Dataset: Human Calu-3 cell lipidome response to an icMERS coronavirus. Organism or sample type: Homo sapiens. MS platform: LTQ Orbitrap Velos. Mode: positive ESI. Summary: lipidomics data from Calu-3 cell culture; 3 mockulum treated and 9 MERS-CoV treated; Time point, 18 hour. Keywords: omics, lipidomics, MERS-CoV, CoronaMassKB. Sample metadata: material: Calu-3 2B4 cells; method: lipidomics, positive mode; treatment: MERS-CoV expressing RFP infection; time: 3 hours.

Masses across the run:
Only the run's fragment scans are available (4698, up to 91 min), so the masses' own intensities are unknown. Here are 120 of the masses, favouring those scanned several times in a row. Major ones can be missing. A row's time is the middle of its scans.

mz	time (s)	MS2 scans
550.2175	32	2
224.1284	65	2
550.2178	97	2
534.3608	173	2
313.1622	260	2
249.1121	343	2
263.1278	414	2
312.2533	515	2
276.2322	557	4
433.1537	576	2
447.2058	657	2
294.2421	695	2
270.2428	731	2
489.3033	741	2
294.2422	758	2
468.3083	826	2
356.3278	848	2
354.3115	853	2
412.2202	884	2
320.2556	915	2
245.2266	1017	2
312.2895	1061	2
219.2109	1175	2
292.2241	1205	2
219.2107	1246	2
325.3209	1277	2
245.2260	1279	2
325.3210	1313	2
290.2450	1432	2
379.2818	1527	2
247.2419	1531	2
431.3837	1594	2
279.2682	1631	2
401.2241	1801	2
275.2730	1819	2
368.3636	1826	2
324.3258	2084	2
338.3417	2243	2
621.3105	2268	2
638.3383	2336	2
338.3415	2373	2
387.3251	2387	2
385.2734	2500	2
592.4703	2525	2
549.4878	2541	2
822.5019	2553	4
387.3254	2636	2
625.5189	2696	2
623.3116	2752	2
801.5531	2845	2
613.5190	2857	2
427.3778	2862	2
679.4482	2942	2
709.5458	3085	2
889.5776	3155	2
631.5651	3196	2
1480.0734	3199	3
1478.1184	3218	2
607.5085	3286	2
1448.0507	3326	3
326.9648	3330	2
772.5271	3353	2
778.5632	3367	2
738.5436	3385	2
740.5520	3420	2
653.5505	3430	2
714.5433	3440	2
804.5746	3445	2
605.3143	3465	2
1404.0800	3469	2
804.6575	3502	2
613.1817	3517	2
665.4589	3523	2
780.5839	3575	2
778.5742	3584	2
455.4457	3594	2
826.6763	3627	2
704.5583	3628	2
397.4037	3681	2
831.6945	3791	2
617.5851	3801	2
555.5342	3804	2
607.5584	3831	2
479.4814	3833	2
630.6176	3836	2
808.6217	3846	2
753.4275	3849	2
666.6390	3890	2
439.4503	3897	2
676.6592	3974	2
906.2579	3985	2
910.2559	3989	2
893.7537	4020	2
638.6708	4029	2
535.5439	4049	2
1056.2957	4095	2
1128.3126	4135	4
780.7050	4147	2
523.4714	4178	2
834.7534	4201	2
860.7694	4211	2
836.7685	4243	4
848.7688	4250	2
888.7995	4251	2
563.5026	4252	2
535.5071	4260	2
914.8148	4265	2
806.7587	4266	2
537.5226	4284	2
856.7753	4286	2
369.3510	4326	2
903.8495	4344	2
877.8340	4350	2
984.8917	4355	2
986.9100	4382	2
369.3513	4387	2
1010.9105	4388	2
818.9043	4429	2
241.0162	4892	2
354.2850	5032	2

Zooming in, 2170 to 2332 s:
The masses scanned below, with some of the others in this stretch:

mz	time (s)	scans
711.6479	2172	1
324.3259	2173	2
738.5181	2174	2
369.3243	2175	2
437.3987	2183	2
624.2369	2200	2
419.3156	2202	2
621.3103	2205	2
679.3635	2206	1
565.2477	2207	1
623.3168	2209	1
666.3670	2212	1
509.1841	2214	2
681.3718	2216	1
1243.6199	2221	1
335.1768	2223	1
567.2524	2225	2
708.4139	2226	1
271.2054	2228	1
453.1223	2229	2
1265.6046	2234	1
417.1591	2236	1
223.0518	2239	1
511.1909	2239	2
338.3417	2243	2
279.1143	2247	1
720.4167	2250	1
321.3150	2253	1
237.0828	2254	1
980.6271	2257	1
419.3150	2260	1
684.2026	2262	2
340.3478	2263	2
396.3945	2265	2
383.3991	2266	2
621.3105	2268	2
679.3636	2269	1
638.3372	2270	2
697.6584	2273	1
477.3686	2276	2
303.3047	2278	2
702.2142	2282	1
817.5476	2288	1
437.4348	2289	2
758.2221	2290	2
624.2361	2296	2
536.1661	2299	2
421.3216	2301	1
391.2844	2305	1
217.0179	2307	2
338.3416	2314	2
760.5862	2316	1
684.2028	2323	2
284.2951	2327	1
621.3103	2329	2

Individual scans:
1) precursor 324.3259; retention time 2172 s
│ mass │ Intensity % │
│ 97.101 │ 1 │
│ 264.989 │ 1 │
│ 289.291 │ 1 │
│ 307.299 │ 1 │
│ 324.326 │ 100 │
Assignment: Composition C21H42NO+; not identified further.

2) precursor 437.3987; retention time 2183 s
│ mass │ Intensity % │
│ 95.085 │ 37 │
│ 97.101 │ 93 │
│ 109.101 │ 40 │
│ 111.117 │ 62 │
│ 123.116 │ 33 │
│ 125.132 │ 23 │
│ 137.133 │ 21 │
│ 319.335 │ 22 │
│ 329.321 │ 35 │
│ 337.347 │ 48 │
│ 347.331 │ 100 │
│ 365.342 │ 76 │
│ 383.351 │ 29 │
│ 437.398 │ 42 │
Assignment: Ion formula probably C28H53O3+. Estimated probability 0.72.
Fragment ions:
95.085 = C7H11+
97.101 = C7H13+
109.101 = C8H13+
111.117 = C8H15+
123.116 = C9H15+
125.132 = C9H17+
137.133 = C10H17+
319.335 = C23H43+
337.347 = C23H45O+
347.331 = C24H43O+
365.342 = C24H45O2+
383.351 = C24H47O3+
437.398 = C28H53O3+ precursor

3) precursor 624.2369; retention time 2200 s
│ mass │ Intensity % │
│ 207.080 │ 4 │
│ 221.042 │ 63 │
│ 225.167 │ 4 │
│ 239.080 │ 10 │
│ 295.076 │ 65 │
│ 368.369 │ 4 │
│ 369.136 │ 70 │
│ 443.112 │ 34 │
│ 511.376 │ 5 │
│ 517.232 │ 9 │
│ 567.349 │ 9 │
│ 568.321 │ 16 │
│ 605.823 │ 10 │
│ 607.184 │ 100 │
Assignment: Reads as siloxane background ion. A better scan would help confirm this. Estimated probability 0.93.

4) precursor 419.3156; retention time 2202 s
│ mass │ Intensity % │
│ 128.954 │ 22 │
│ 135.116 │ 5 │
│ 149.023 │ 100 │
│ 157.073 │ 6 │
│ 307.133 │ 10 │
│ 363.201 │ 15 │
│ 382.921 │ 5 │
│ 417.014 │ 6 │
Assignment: C26H43O4+; most likely C26H42O4 as [M+H]+. No structure assigned. Estimated probability 0.90. Likely class: Benzene and substituted derivatives.
Fragment ions:
135.116 = C10H15+
149.023 = C8H5O3+
Ranked candidates for C26H42O4 [M+H]+:
Diisononyl phthalate, CC(C)CCCCCCOC(=O)c1ccccc1C(=O)OCCCCCCC(C)C 18%
Octyl decyl phthalate, CCCCCCCCCCOC(=O)c1ccccc1C(=O)OCCCCCCCC 5%
Dinonyl phthalate, CCCCCCCCCOC(=O)c1ccccc1C(=O)OCCCCCCCCC 3%
none of these 74%

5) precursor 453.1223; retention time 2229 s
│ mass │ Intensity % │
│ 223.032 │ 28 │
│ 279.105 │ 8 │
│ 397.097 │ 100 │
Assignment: Candidate ion formulas, none certain: C22H21N4O5S+ 0.46; C16H22N4NaO10+ 0.19. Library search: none.

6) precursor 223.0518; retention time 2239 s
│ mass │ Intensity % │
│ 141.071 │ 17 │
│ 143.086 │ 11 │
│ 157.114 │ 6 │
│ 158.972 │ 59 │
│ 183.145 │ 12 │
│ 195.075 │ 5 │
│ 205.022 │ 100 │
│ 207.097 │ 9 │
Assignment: Losses from the precursor: HPO3 to 143.086. By mass alone: 143.086 C11H11+. No formula scored well. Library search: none.

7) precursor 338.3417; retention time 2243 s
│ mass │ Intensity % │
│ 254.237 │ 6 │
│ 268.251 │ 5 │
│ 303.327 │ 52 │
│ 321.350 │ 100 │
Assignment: Composition C22H44NO+; not identified further. A better scan would help confirm this. Much of the strong signal is not assigned to this ion.

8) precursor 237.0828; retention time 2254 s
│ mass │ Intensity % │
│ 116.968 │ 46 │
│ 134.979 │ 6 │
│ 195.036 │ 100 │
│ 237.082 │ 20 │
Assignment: Reads as inorganic or metal-containing ion. Estimated probability 0.93.

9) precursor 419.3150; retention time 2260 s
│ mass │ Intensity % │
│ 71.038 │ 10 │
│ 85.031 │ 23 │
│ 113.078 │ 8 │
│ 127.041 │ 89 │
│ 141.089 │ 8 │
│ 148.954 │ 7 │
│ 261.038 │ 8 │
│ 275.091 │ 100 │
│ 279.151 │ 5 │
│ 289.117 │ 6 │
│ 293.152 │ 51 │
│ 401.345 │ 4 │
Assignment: Composition C26H43O4+; not identified further. A better scan would help confirm this. Much of the strong signal is not assigned to this ion.

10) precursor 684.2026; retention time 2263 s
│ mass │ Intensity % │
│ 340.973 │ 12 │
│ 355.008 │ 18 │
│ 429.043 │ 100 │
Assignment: Reads as siloxane background ion. A better scan would help confirm this. Estimated probability 0.93.

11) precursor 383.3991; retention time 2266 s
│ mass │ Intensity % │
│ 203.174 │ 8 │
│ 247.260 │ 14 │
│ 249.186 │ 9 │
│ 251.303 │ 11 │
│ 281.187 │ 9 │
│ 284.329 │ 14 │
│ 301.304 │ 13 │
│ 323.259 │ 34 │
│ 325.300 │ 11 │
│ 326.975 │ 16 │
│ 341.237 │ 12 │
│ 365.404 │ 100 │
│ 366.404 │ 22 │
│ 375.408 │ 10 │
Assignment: Ion formula probably C24H51N2O+. A better scan would help confirm this.

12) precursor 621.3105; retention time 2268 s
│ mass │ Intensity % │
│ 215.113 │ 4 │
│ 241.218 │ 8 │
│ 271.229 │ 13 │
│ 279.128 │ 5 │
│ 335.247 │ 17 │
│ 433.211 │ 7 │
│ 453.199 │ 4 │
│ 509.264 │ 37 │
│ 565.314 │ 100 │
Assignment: Composition C33H51O7P2+; not identified further. A better scan would help confirm this.

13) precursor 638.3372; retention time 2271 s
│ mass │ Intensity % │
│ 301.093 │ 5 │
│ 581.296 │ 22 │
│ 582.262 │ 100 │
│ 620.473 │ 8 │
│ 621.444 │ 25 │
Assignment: Ion formula probably C33H54NO7P2+. Another ion of the same compound would help confirm this. Much of the strong signal is not assigned to this ion.

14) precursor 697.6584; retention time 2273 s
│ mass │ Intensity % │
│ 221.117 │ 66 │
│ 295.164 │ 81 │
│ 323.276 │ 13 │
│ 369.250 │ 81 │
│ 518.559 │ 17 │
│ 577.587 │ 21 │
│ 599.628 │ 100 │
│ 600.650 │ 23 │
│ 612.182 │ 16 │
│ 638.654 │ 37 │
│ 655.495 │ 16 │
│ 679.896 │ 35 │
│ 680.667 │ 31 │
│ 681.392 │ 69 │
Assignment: Ion formula probably C44H86N2NaO2+. Another ion of the same compound would help confirm this.

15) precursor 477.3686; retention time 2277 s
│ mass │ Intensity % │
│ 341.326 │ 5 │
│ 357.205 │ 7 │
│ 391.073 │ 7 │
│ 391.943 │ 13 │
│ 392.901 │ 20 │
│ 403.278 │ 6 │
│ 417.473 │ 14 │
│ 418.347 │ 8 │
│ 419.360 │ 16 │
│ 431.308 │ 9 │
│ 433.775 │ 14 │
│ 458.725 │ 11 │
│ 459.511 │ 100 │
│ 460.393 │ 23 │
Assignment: Ion formula probably C28H49N2O4+. A better scan would help confirm this.

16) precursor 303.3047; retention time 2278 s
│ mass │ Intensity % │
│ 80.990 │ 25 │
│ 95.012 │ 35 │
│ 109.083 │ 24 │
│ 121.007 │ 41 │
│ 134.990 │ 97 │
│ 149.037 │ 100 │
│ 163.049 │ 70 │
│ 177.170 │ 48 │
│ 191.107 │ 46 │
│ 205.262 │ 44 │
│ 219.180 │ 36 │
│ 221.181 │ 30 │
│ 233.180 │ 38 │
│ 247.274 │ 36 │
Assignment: Composition C22H39+; not identified further. A better scan would help confirm this. Much of the strong signal is not assigned to this ion.

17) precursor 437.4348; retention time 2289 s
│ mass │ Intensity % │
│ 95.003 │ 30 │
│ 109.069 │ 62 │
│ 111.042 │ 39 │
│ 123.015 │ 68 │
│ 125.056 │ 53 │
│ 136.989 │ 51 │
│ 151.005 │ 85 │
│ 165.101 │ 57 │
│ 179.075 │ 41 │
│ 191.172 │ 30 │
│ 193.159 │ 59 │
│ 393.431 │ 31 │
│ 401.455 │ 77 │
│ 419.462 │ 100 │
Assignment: Composition C29H57O2+; not identified further. A better scan would help confirm this. Much of the strong signal is not assigned to this ion.

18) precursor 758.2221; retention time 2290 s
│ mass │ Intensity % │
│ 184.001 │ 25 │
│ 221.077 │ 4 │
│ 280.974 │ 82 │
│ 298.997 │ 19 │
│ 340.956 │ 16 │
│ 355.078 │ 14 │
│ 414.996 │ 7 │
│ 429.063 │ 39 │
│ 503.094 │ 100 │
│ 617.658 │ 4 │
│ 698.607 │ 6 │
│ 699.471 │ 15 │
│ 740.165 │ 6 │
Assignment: Reads as siloxane background ion. A better scan would help confirm this. Estimated probability 0.93.

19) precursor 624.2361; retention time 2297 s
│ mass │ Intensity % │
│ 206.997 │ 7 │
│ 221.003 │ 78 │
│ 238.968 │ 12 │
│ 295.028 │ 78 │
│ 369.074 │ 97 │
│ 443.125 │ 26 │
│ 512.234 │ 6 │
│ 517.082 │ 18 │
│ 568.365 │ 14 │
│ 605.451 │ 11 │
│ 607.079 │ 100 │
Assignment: Reads as siloxane background ion. A better scan would help confirm this. Estimated probability 0.93.

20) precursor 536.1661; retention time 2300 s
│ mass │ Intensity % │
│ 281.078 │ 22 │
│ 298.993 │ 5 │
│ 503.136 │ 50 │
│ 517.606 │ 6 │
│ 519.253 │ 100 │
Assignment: Reads as siloxane background ion. A better scan would help confirm this. Estimated probability 0.93.

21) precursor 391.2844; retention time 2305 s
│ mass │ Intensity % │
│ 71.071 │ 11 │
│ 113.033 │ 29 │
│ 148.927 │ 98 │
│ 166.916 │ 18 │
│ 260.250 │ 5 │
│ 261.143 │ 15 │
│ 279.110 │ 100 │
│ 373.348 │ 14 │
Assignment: Ion formula probably C24H39O4+. A better scan would help confirm this. Much of the strong signal is not assigned to this ion.

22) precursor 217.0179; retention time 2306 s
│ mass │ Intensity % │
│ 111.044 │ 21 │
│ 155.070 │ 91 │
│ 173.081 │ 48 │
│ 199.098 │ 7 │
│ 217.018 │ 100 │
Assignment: By mass alone: 111.044 C6H7O2+. No formula scored well. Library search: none.

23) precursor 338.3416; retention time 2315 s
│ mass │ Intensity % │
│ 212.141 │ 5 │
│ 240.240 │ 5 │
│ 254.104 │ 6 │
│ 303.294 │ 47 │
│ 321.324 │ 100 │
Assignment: Composition C22H44NO+; not identified further. A better scan would help confirm this. Much of the strong signal is not assigned to this ion.

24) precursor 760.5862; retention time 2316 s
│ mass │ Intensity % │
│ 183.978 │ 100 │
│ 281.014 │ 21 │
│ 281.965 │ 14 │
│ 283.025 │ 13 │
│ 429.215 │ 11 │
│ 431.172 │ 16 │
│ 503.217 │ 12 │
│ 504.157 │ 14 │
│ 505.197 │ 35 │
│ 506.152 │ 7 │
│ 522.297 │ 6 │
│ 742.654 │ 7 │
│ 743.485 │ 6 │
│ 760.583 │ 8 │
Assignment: Ion formula probably C42H83NO8P+. A better scan would help confirm this.

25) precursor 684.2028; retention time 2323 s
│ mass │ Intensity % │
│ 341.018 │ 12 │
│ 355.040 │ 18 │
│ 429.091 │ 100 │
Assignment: Reads as siloxane background ion. A better scan would help confirm this. Estimated probability 0.93.

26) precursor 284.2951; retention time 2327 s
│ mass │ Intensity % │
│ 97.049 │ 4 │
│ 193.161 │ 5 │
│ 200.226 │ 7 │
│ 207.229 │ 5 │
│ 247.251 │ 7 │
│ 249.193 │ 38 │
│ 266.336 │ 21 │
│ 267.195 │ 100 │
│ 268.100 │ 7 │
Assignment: Ion formula probably C18H38NO+.

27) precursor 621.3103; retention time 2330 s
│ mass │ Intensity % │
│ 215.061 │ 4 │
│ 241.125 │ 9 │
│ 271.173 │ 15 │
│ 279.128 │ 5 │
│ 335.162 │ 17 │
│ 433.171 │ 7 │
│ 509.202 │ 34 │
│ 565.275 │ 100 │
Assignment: Composition C33H51O7P2+; not identified further. A better scan would help confirm this. Much of the strong signal is not assigned to this ion.

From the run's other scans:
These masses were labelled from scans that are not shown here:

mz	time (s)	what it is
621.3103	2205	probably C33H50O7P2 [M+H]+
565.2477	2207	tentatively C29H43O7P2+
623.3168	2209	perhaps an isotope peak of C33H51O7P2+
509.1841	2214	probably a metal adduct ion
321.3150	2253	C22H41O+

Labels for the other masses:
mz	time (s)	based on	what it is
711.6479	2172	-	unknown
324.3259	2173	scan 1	probably C21H42NO+
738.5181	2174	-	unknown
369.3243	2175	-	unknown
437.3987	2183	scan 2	tentatively C28H53O3+
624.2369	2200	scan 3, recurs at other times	probably a siloxane background ion (perhaps background, or a peak's tail)
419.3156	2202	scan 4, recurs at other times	probably C26H42O4 [M+H]+ (perhaps background, or a peak's tail)
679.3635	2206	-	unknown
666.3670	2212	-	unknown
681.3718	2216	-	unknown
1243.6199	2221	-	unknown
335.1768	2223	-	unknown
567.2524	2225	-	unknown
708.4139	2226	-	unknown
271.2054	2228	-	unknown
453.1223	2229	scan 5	unknown
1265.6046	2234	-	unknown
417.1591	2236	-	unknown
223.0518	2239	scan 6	unknown
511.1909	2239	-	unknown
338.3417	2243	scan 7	probably C22H44NO+ (the spectrum may be mixed)
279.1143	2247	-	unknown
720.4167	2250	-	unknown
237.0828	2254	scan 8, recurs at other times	probably an inorganic or metal-containing ion (perhaps background, or a peak's tail)
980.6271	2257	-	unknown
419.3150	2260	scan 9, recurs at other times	probably C26H43O4+ (the spectrum may be mixed) (perhaps background, or a peak's tail)
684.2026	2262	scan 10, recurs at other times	probably a siloxane background ion (perhaps background, or a peak's tail)
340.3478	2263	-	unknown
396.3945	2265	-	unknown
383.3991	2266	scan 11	tentatively C24H51N2O+
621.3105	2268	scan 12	probably C33H51O7P2+
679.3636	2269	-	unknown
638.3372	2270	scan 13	tentatively C33H54NO7P2+ (the spectrum may be mixed)
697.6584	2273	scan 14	tentatively C44H86N2NaO2+
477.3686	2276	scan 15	tentatively C28H49N2O4+
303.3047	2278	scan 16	probably C22H39+ (the spectrum may be mixed)
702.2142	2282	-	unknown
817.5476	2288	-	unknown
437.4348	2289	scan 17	probably C29H57O2+ (the spectrum may be mixed)
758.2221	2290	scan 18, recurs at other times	probably a siloxane background ion (perhaps background, or a peak's tail)
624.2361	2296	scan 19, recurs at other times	probably a siloxane background ion (perhaps background, or a peak's tail)
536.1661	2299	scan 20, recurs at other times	probably a siloxane background ion (perhaps background, or a peak's tail)
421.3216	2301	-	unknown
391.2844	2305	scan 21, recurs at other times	tentatively C24H39O4+ (the spectrum may be mixed) (perhaps background, or a peak's tail)
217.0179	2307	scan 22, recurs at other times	unknown (perhaps background, or a peak's tail)
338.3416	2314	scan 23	probably C22H44NO+ (the spectrum may be mixed)
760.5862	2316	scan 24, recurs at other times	tentatively C42H83NO8P+ (perhaps background, or a peak's tail)
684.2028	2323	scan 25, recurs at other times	probably a siloxane background ion (perhaps background, or a peak's tail)
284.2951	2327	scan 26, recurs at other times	tentatively C18H38NO+ (perhaps background, or a peak's tail)
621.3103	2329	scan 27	probably C33H51O7P2+ (the spectrum may be mixed)